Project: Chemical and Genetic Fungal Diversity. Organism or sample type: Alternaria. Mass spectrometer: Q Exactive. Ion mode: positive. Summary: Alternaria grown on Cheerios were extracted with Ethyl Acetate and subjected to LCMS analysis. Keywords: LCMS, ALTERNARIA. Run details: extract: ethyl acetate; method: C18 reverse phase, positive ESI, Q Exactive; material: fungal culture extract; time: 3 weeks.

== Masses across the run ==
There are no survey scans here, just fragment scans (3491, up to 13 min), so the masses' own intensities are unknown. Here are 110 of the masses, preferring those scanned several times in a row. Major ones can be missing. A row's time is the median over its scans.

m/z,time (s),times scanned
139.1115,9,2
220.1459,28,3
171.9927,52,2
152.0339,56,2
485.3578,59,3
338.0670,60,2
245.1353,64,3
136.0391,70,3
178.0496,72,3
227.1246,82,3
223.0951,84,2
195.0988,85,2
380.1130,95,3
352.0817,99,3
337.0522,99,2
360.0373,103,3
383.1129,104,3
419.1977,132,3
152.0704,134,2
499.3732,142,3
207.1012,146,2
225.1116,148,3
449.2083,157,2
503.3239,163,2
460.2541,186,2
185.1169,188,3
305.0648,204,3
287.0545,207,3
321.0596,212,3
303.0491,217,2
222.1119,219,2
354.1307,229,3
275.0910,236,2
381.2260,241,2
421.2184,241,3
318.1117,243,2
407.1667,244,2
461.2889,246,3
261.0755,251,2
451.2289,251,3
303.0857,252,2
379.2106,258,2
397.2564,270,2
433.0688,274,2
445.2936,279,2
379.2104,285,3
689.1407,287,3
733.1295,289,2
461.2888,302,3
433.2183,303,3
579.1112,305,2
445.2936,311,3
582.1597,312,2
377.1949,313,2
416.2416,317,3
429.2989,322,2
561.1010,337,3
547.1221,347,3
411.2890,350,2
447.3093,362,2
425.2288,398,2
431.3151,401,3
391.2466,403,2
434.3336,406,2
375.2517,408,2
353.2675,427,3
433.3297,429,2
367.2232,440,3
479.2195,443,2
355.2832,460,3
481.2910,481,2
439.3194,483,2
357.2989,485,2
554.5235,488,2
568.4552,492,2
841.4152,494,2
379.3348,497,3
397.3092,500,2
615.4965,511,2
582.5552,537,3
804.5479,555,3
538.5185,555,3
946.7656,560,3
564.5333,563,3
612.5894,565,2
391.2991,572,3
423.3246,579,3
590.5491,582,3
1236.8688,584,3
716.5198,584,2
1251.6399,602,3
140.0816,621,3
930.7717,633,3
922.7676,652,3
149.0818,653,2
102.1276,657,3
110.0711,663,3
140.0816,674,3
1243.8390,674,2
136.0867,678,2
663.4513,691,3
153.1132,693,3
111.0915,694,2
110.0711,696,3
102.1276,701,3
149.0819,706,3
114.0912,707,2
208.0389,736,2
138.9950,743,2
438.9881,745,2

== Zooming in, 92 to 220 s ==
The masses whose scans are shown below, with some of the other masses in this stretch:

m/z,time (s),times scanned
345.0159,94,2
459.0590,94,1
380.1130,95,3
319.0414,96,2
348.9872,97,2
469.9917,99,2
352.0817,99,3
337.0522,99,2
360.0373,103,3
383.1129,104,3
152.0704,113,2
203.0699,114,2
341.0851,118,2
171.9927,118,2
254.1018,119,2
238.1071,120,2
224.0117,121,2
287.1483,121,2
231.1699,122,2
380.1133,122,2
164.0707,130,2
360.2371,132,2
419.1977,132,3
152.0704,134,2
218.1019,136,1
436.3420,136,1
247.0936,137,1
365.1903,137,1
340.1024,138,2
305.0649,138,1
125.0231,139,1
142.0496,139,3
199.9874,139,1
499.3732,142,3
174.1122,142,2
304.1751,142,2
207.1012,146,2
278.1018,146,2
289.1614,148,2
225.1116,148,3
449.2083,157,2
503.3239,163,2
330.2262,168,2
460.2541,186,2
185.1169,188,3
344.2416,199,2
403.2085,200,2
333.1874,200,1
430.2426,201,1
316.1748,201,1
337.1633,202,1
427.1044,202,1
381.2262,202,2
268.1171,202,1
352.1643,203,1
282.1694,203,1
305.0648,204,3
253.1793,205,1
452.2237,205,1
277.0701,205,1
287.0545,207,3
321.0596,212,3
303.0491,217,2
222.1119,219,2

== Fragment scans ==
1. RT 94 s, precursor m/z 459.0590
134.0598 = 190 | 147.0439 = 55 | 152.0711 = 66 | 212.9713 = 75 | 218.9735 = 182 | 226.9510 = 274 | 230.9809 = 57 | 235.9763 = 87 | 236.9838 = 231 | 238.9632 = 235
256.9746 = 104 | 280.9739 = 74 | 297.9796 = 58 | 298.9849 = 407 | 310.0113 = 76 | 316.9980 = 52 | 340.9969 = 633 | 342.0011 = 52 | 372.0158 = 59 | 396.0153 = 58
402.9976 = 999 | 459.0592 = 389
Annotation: Neutral losses: C4H8 to 402.9976.

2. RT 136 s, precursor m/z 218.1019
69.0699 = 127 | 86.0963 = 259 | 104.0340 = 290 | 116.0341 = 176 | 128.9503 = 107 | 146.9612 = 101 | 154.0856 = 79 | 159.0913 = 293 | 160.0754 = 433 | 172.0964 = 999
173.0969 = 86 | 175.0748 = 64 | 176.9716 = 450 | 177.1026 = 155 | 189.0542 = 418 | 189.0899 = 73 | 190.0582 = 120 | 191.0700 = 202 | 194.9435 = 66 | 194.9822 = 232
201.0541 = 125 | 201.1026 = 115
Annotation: Ion C9H16NO5+, likely [M+H]+ of C9H15NO5; structure open.

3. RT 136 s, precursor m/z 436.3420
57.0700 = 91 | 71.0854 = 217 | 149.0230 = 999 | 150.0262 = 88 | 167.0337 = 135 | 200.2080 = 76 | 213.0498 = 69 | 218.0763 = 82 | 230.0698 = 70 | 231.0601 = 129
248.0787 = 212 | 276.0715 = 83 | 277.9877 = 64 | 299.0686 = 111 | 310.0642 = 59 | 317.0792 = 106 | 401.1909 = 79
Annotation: Ion formula C26H46NO4+; adduct and structure open. This scan alone may not settle the call. Confidence 0.96.
Annotated peaks:
- 57.0700 = C4H9+
- 71.0854 = C5H11+
- 149.0230 = C8H5O3+
- 167.0337 = C8H7O4+
Ranked candidates for C26H42O4 [M+NH4]+:
- Diisononyl phthalate, CC(C)CCCCCCOC(=O)c1ccccc1C(=O)OCCCCCCC(C)C 0.23
- Dinonyl phthalate, CCCCCCCCCOC(=O)c1ccccc1C(=O)OCCCCCCCCC 0.05
- Octyl decyl phthalate, CCCCCCCCCCOC(=O)c1ccccc1C(=O)OCCCCCCCC 0.03
- not listed 0.69

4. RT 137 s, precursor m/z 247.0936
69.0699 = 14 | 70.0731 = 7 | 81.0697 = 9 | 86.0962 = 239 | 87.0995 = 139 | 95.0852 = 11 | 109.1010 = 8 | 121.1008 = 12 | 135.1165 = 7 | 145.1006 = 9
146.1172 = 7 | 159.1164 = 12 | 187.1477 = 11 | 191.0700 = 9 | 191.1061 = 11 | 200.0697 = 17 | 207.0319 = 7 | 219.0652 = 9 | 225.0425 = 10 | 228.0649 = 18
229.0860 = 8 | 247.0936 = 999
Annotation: Small ions: 86.0962 C5H12N+, 69.0699 C5H9+. Commonly read as 86.0962 (leucine or isoleucine immonium), though other structures fit.

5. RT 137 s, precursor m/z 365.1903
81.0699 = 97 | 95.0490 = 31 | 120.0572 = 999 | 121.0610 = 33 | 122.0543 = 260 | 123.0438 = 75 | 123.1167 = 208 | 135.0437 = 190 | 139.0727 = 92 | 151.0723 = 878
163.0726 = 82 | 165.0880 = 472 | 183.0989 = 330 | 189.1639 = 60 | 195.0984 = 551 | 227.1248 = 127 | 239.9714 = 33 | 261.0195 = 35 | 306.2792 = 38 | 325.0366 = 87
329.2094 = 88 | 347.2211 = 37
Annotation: Best ion formula, uncertain: C17H31ClNO5+. The selected precursor is its M+1 isotope peak.

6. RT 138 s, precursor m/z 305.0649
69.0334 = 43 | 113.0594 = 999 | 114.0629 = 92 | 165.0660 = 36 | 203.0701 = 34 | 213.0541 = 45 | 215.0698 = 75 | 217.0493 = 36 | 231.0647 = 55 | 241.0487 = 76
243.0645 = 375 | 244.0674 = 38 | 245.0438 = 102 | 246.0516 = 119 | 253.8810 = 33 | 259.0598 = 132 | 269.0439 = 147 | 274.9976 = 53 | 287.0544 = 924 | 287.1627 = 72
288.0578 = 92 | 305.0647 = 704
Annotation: Ion formula C15H13O7+; adduct and structure open. Confidence 1.00.
Annotated peaks:
- 69.0334 = C4H5O+
- 213.0541 = C13H9O3+ (loss of C2H4O4)
- 215.0698 = C13H11O3+ (loss of C2H2O4)
- 231.0647 = C13H11O4+ (loss of C2H2O3)
- 241.0487 = C14H9O4+ (loss of CH2O2 + H2O)
- 243.0645 = C14H11O4+ (loss of CH2O3)
- 245.0438 = C13H9O5+ (loss of C2H4O2)
- 246.0516 = C13H10O5+•
- 259.0598 = C14H11O5+ (loss of CH2O2)
- 269.0439 = C15H9O5+ (loss of 2 H2O)
- 287.0544 = C15H11O6+ (loss of H2O)
- 305.0647 = precursor

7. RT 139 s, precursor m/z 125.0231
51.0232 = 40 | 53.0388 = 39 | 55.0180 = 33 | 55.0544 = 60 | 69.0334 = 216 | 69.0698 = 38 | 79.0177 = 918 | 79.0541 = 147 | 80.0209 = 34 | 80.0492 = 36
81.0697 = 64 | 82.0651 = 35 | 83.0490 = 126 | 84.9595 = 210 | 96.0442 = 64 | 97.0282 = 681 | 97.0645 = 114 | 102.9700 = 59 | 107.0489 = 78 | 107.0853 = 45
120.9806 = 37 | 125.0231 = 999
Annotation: Ion C6H5O3+, likely [M+H]+ of C6H4O3; structure open. Confidence 0.76.
Annotated peaks:
- 51.0232 = C4H3+ (loss of C2H2O3)
- 53.0388 = C4H5+ (loss of C2O3)
- 69.0334 = C4H5O+ (loss of C2O2)
- 79.0177 = C5H3O+ (loss of CH2O2)
- 97.0282 = C5H5O2+ (loss of CO)
- 125.0231 = precursor
Ranked candidates for C6H4O3 [M+H]+:
- 2,5-Furandicarboxaldehyde, O=Cc1ccc(C=O)o1 0.09
- 6-oxopyran-3-carbaldehyde, O=Cc1ccc(=O)oc1 0.04
- 2-(5-oxofuran-2-ylidene)acetaldehyde, O=CC=C1C=CC(=O)O1 0.04
- 7,8-dioxabicyclo[4.2.0]octa-1,3,5-trien-2-ol, Oc1cccc2ooc12 0.03
- not listed 0.80

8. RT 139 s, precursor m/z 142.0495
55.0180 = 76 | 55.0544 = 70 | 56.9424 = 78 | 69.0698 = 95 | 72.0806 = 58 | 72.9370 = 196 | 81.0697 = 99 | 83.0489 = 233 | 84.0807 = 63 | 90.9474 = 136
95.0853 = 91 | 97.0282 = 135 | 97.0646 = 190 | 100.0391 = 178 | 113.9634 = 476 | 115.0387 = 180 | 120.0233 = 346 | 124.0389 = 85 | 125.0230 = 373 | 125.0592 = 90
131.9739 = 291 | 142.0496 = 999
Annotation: Ion formula C6H8NO3+; adduct and structure open. This scan alone may not settle the call.

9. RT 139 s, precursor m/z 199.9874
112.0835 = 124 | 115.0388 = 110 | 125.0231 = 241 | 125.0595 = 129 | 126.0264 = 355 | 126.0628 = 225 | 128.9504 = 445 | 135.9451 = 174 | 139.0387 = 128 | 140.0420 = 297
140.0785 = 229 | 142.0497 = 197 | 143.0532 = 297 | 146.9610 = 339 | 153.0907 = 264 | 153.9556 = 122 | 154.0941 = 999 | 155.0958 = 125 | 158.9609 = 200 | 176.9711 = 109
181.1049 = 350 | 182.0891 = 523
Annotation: Probably not a sample metabolite as such: iron adduct ion, FeC5H8N2O3+. This scan alone may not settle the call. Confidence 0.93.

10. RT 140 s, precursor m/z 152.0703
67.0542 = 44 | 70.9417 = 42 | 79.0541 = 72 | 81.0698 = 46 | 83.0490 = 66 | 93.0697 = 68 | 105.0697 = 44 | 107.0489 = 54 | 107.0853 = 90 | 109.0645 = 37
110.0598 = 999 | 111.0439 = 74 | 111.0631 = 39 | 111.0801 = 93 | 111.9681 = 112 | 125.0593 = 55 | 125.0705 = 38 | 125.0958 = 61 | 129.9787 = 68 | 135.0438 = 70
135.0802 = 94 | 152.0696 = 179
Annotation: Tentatively Acetaminophen, CC(=O)Nc1ccc(O)cc1 (C8H9NO2, [M+H]+). Confidence 0.50.
Annotated peaks:
- 67.0542 = C5H7+ (loss of C3H3NO2)
- 79.0541 = C6H7+ (loss of C2H3NO2)
- 81.0698 = C6H9+ (loss of C2HNO2)
- 83.0490 = C5H7O+ (loss of C3H3NO)
- 93.0697 = C7H9+ (loss of CHNO2)
- 107.0489 = C7H7O+ (loss of CH3NO)
- 110.0598 = C6H8NO+ (loss of C2H2O)
- 111.0439 = C6H7O2+ (loss of C2H3N)
- 125.0593 = C7H9O2+ (loss of HCN)
- 135.0438 = C8H7O2+ (loss of NH3)
- 152.0696 = precursor
Ranked candidates for C8H9NO2 [M+H]+:
- Acetaminophen, CC(=O)Nc1ccc(O)cc1 0.50
- 3-Acetamidophenol, CC(=O)Nc1cccc(O)c1 0.13
- N-(6-oxocyclohexa-1,4-dien-1-yl)acetamide, CC(=O)NC1=CCC=CC1=O 0.03
- not listed 0.34

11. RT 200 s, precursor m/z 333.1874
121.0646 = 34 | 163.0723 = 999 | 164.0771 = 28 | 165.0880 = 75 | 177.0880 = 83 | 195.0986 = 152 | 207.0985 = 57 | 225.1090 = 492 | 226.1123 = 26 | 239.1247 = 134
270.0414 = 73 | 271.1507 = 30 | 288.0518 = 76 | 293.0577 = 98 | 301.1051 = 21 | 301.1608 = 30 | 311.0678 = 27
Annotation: Ion C12H25N6O5+, likely [M+H]+ of C12H24N6O5; structure open. Confidence 0.97.
Annotated peaks:
- 163.0723 = C6H7N6+
- 165.0880 = C6H9N6+
- 177.0880 = C7H9N6+
- 239.1247 = C9H15N6O2+
Ranked candidates for C12H24N6O5 [M+H]+:
- COCN(COC)c1nc(NCO)nc(N(COC)COC)n1 0.47
- COCNc1nc(N(CO)COC)nc(N(COC)COC)n1 0.30
- not listed 0.23

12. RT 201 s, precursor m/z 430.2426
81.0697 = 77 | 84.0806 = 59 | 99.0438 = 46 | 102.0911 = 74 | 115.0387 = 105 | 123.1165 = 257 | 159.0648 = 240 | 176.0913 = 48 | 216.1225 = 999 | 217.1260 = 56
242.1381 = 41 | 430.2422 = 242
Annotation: Ion formula C21H36NO8+; adduct and structure open. Confidence 0.99. Likely class: Carboxylic acids and derivatives.
Annotated peaks:
- 81.0697 = C6H9+
- 84.0806 = C5H10N+
- 99.0438 = C5H7O2+
- 102.0911 = C5H12NO+
- 115.0387 = C5H7O3+
- 123.1165 = C9H15+
- 159.0648 = C7H11O4+
- 176.0913 = C7H14NO4+
- 216.1225 = C10H18NO4+
- 242.1381 = C12H20NO4+ (loss of C9H16O4)
- 430.2422 = precursor

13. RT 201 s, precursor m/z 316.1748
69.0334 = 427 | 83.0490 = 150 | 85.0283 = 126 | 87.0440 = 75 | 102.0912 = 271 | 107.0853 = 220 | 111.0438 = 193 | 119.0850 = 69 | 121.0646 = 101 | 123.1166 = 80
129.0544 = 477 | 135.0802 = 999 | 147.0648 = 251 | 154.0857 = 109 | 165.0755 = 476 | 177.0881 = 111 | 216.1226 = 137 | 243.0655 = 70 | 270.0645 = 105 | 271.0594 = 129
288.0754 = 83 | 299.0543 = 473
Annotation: Ion formula C15H26NO6+; adduct and structure open. Confidence 0.99.
Annotated peaks:
- 69.0334 = C4H5O+
- 83.0490 = C5H7O+
- 85.0283 = C4H5O2+
- 87.0440 = C4H7O2+
- 107.0853 = C8H11+
- 111.0438 = C6H7O2+
- 119.0850 = C9H11+ (loss of C6H15NO6)
- 121.0646 = C8H9O+ (loss of C7H17NO5)
- 123.1166 = C9H15+ (loss of C6H11NO6)
- 129.0544 = C6H9O3+ (loss of C9H17NO3)
- 135.0802 = C9H11O+ (loss of C6H15NO5)
- 147.0648 = C6H11O4+ (loss of C9H15NO2)
- 154.0857 = C8H12NO2+ (loss of C7H14O4)
- 165.0755 = C6H13O5+ (loss of C9H13NO)
- 216.1226 = C10H18NO4+ (loss of C5H8O2)

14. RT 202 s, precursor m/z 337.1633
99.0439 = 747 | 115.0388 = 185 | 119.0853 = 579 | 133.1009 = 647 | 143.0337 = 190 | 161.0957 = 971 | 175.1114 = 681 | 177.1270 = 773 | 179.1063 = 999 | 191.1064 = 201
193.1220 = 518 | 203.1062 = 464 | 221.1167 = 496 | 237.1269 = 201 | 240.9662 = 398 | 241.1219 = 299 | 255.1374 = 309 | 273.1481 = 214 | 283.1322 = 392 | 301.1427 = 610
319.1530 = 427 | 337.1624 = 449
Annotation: Formula C18H24O6 ([M+H]+), rings plus double bonds: 7. No structure assigned.
Annotated peaks:
- 99.0439 = C5H7O2+
- 115.0388 = C5H7O3+
- 119.0853 = C9H11+
- 133.1009 = C10H13+
- 143.0337 = C6H7O4+ (loss of C12H18O2)
- 161.0957 = C11H13O+ (loss of C7H12O5)
- 175.1114 = C12H15O+ (loss of C6H10O5)
- 177.1270 = C12H17O+ (loss of C6H8O5)
- 179.1063 = C11H15O2+ (loss of C7H10O4)
- 191.1064 = C12H15O2+ (loss of C6H10O4)
- 193.1220 = C12H17O2+ (loss of C6H8O4)
- 203.1062 = C13H15O2+ (loss of C5H10O4)
- 221.1167 = C13H17O3+ (loss of C5H8O3)
- 237.1269 = C17H17O+
- 241.1219 = C16H17O2+
- 255.1374 = C17H19O2+
- 273.1481 = C17H21O3+ (loss of CH2O2 + H2O)
- 283.1322 = C18H19O3+ (loss of 3 H2O)
- 301.1427 = C18H21O4+ (loss of 2 H2O)
- 319.1530 = C18H23O5+ (loss of H2O)
- 337.1624 = precursor

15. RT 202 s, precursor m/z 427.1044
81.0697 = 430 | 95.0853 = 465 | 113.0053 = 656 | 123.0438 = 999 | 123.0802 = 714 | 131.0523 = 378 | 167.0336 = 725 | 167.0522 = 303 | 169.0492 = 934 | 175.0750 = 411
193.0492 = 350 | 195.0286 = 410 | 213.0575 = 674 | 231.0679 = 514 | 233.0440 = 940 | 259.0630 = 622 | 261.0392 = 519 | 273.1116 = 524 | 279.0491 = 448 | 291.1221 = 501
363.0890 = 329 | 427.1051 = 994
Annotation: Ion formula C19H23O9S+; adduct and structure open. Confidence 0.99.
Annotated peaks:
- 81.0697 = C6H9+
- 95.0853 = C7H11+
- 113.0053 = C5H5OS+
- 123.0438 = C7H7O2+
- 123.0802 = C8H11O+
- 131.0523 = C6H11OS+
- 167.0336 = C8H7O4+
- 167.0522 = C9H11OS+
- 169.0492 = C8H9O4+
- 175.0750 = C11H11O2+
- 193.0492 = C10H9O4+
- 195.0286 = C9H7O5+
- 213.0575 = C10H13O3S+
- 231.0679 = C10H15O4S+ (loss of C9H8O5)
- 233.0440 = C12H9O5+ (loss of C7H14O4S)
- 259.0630 = C11H15O5S+ (loss of C8H8O4)
- 261.0392 = C13H9O6+ (loss of C6H14O3S)
- 273.1116 = C16H17O4+ (loss of C3H6O5S)
- 279.0491 = C13H11O7+ (loss of C6H12O2S)
- 291.1221 = C16H19O5+ (loss of C3H4O4S)
- 363.0890 = C18H19O6S+ (loss of CH2O2 + H2O)
- 427.1051 = precursor

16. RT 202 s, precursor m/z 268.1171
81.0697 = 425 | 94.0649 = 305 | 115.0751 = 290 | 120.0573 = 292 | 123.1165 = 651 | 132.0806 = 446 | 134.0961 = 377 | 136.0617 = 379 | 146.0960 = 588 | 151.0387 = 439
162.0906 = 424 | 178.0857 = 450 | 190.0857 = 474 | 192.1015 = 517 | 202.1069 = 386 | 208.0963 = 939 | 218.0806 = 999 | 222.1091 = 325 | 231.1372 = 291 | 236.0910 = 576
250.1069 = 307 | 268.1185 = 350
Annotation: Ion C13H18NO5+, likely [M+H]+ of C13H17NO5; structure open. Confidence 0.83.
Annotated peaks:
- 81.0697 = C6H9+ (loss of C7H9NO5)
- 94.0649 = C6H8N+ (loss of C7H10O5)
- 115.0751 = C6H11O2+ (loss of C7H7NO3)
- 120.0573 = C8H8O+•
- 123.1165 = C9H15+ (loss of C4H3NO5)
- 132.0806 = C9H10N+ (loss of C4H8O5)
- 134.0961 = C9H12N+ (loss of C4H6O5)
- 146.0960 = C10H12N+ (loss of C3H6O5)
- 151.0387 = C8H7O3+ (loss of C5H11NO2)
- 162.0906 = C10H12NO+ (loss of C3H6O4)
- 178.0857 = C10H12NO2+ (loss of C3H6O3)
- 190.0857 = C11H12NO2+ (loss of C2H6O3)
- 192.1015 = C11H14NO2+ (loss of C2H4O3)
- 202.1069 = C9H16NO4+ (loss of C4H2O)
- 208.0963 = C11H14NO3+ (loss of C2H4O2)
- 218.0806 = C12H12NO3+
- 236.0910 = C12H14NO4+ (loss of CH4O)
- 250.1069 = C13H16NO4+ (loss of H2O)
- 268.1185 = precursor

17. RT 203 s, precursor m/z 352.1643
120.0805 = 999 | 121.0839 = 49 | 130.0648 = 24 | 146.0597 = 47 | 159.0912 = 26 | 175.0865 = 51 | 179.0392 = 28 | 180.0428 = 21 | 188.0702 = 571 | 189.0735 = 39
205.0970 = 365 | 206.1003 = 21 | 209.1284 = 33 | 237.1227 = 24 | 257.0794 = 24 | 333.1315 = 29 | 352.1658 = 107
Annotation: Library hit: H-phe-trp-oh; C20H21N3O3; [M+H]+; NC(Cc1ccccc1)C(=O)NC(Cc1c[nH]c2ccccc12)C(=O)O. Compound class: Carboxylic acids and derivatives.
Annotated peaks:
- 120.0805 = C8H10N+ phenylalanine immonium
- 130.0648 = C9H8N+ indolylmethyl (quinolinium)
- 146.0597 = C9H8NO+
- 159.0912 = C10H11N2+ tryptophan immonium
- 175.0865 = C10H11N2O+ (loss of C10H11NO2)
- 188.0702 = C11H10NO2+ (piece *C(Cc1c[nH]c2ccccc12)C(=O)O)
- 205.0970 = C11H13N2O2+ (piece *NC(Cc1c[nH]c2ccccc12)C(=O)O)
- 352.1658 = precursor

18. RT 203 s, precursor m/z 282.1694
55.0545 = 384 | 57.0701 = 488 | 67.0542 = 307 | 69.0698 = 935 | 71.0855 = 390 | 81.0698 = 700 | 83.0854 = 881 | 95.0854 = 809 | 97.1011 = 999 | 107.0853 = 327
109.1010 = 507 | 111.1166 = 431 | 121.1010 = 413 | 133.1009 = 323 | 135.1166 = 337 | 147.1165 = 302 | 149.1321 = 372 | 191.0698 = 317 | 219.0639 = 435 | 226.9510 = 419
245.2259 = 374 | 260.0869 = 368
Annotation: Ion formula C15H24NO4+; adduct and structure open. Confidence 0.99.
Annotated peaks:
- 55.0545 = C4H7+
- 57.0701 = C4H9+
- 67.0542 = C5H7+
- 69.0698 = C5H9+
- 71.0855 = C5H11+
- 81.0698 = C6H9+
- 83.0854 = C6H11+ (loss of C9H13NO4)
- 95.0854 = C7H11+ (loss of C8H13NO4)
- 97.1011 = C7H13+ (loss of C8H11NO4)
- 107.0853 = C8H11+ (loss of C7H13NO4)
- 109.1010 = C8H13+ (loss of C7H11NO4)
- 111.1166 = C8H15+ (loss of C7H9NO4)
- 133.1009 = C10H13+ (loss of C5H11NO4)
- 135.1166 = C10H15+ (loss of C5H9NO4)
- 147.1165 = C11H15+ (loss of C4H9NO4)
- 149.1321 = C11H17+ (loss of C4H7NO4)

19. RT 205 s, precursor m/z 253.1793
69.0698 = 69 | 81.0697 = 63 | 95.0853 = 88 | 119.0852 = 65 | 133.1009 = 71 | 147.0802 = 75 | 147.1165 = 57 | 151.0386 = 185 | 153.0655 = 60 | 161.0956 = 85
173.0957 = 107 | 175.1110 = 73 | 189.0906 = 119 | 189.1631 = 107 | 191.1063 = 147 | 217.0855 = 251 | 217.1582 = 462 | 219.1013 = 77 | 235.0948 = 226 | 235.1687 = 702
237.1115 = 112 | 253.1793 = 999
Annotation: Ion formula C15H25O3+; adduct and structure open. Confidence 1.00.
Annotated peaks:
- 69.0698 = C5H9+ (loss of C10H16O3)
- 81.0697 = C6H9+ (loss of C9H16O3)
- 95.0853 = C7H11+ (loss of C8H14O3)
- 119.0852 = C9H11+ (loss of C6H14O3)
- 133.1009 = C10H13+ (loss of C5H12O3)
- 147.1165 = C11H15+ (loss of C4H10O3)
- 173.0957 = C12H13O+
- 175.1110 = C12H15O+
- 189.1631 = C14H21+ (loss of CH2O2 + H2O)
- 191.1063 = C12H15O2+
- 217.1582 = C15H21O+ (loss of 2 H2O)
- 235.1687 = C15H23O2+ (loss of H2O)
- 253.1793 = precursor

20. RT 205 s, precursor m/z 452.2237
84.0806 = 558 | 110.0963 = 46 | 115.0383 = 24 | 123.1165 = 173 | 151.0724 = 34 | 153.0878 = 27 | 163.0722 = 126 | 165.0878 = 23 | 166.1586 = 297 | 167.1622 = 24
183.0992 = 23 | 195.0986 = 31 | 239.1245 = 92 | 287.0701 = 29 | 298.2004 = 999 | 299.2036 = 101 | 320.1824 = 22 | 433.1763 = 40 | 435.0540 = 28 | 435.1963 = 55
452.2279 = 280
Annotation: Tentatively COC(=O)CCC(=O)OCCN1C(C)(C)CC(OC(=O)CCC(=O)OC)CC1(C)C (C21H35NO8, [M+Na]+). Confidence 0.51.
Annotated peaks:
- 84.0806 = C5H10N+
- 110.0963 = C7H12N+
- 123.1165 = C9H15+
- 163.0722 = C8H12NaO2+
- 166.1586 = C11H20N+
- 239.1245 = C11H20NaO4+
- 298.2004 = C16H28NO4+ (loss of C5H7NaO4)
- 452.2279 = precursor
Ranked candidates for C21H35NO8 [M+Na]+:
- COC(=O)CCC(=O)OCCN1C(C)(C)CC(OC(=O)CCC(=O)OC)CC1(C)C 0.51
- not listed 0.49

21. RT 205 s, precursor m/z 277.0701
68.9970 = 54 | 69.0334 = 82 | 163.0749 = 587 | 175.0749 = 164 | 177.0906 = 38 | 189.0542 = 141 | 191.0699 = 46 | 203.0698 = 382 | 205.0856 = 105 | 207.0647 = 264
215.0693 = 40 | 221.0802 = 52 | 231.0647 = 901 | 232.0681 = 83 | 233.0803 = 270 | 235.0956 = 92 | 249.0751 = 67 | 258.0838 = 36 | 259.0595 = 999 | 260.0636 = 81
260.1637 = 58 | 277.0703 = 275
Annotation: Ion C14H13O6+, likely [M+H]+ of C14H12O6; structure open. Confidence 0.84.
Annotated peaks:
- 68.9970 = C3HO2+
- 69.0334 = C4H5O+
- 163.0749 = C10H11O2+ (loss of C4H2O4)
- 175.0749 = C11H11O2+ (loss of C3H2O4)
- 189.0542 = C11H9O3+ (loss of C3H4O3)
- 191.0699 = C11H11O3+ (loss of C3H2O3)
- 203.0698 = C12H11O3+ (loss of C2H2O3)
- 205.0856 = C12H13O3+ (loss of C2O3)
- 207.0647 = C11H11O4+ (loss of C3H2O2)
- 215.0693 = C13H11O3+ (loss of CH2O3)
- 221.0802 = C12H13O4+ (loss of C2O2)
- 231.0647 = C13H11O4+ (loss of CH2O2)
- 233.0803 = C13H13O4+ (loss of CO2)
- 249.0751 = C13H13O5+ (loss of CO)
- 259.0595 = C14H11O5+ (loss of H2O)
- 277.0703 = precursor

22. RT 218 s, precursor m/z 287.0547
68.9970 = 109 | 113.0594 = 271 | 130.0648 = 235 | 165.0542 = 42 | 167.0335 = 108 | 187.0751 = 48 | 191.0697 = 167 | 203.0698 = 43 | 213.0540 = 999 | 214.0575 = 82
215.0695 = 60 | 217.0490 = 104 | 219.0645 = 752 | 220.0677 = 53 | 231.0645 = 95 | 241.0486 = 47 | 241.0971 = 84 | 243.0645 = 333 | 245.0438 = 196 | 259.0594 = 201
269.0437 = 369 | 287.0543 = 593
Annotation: Ion formula C15H11O6+; adduct and structure open. Confidence 1.00.
Annotated peaks:
- 68.9970 = C3HO2+
- 167.0335 = C8H7O4+ (loss of C7H4O2)
- 187.0751 = C12H11O2+ (loss of C3O4)
- 203.0698 = C12H11O3+ (loss of C3O3)
- 213.0540 = C13H9O3+ (loss of C2H2O3)
- 215.0695 = C13H11O3+ (loss of C2O3)
- 217.0490 = C12H9O4+ (loss of C3H2O2)
- 231.0645 = C13H11O4+ (loss of C2O2)
- 241.0486 = C14H9O4+ (loss of CH2O2)
- 243.0645 = C14H11O4+ (loss of CO2)
- 245.0438 = C13H9O5+ (loss of C2H2O)
- 259.0594 = C14H11O5+ (loss of CO)
- 269.0437 = C15H9O5+ (loss of H2O)
- 287.0543 = precursor

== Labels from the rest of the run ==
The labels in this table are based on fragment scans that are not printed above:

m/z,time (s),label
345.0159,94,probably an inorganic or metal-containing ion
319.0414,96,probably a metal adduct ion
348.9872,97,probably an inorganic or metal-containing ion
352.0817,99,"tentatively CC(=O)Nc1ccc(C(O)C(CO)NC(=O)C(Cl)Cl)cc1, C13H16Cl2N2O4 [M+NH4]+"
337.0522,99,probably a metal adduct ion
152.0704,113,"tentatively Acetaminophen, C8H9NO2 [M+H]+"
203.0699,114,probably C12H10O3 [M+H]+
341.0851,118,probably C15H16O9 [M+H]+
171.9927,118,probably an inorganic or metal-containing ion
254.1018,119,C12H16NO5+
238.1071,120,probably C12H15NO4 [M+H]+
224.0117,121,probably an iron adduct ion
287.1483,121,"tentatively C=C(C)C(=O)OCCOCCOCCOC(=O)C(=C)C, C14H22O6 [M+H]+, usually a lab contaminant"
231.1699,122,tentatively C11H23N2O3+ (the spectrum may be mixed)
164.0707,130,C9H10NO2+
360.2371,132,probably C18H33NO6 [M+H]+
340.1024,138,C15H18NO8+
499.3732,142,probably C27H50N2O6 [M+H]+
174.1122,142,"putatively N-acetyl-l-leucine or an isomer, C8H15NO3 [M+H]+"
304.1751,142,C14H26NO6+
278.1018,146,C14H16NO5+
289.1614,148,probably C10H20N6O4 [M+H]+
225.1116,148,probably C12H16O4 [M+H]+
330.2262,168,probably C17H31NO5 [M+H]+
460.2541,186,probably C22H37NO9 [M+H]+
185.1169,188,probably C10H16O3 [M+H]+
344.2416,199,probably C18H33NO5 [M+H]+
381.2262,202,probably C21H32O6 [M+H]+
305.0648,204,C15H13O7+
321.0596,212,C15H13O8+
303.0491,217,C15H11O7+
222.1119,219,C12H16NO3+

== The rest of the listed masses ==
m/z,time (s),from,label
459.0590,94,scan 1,no label
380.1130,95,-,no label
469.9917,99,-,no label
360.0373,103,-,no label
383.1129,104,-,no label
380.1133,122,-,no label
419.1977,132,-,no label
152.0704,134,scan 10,"tentatively Acetaminophen, C8H9NO2 [M+H]+"
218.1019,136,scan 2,probably C9H15NO5 [M+H]+
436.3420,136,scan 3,probably C26H46NO4+
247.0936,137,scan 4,no label
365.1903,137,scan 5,perhaps an isotope peak of C17H31ClNO5+
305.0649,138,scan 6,C15H13O7+
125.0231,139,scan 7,probably C6H4O3 [M+H]+
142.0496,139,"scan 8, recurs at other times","probably C6H8NO3+ (perhaps background, or a peak's tail)"
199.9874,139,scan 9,probably an iron adduct ion
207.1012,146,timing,probably [M+H-H2O]+ of the molecule that gives 225.1116 (C12H16O4)
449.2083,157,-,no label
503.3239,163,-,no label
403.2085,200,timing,probably [M+Na]+ of the molecule that gives 381.2262 (C21H32O6)
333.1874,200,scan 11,probably C12H24N6O5 [M+H]+
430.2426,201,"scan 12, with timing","probably [M+H]+ of the molecule that gives 452.2237 (C21H35NO8), usually a lab contaminant"
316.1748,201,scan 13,C15H26NO6+
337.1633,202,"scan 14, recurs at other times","probably C18H24O6 [M+H]+ (perhaps background, or a peak's tail)"
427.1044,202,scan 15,C19H23O9S+
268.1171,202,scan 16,probably C13H17NO5 [M+H]+
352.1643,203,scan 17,"putatively H-phe-trp-oh, C20H21N3O3 [M+H]+"
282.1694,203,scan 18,C15H24NO4+
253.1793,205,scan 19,C15H25O3+
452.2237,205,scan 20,"tentatively COC(=O)CCC(=O)OCCN1C(C)(C)CC(OC(=O)CCC(=O)OC)CC1(C)C, C21H35NO8 [M+Na]+, usually a lab contaminant"
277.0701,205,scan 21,probably C14H12O6 [M+H]+
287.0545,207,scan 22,C15H11O6+

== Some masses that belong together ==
- At 148 s, 2 masses probably come from one molecule, C12H16O4: 225.1116 [M+H]+ and 207.1012 [M+H-H2O]+.
- At 202 s, 2 masses probably come from one molecule, C21H32O6: 381.2262 [M+H]+ and 403.2085 [M+Na]+.
- At 205 s, 2 masses probably come from one molecule, tentatively COC(=O)CCC(=O)OCCN1C(C)(C)CC(OC(=O)CCC(=O)OC)CC1(C)C (C21H35NO8), usually a lab contaminant: 452.2237 [M+Na]+ and 430.2426 [M+H]+.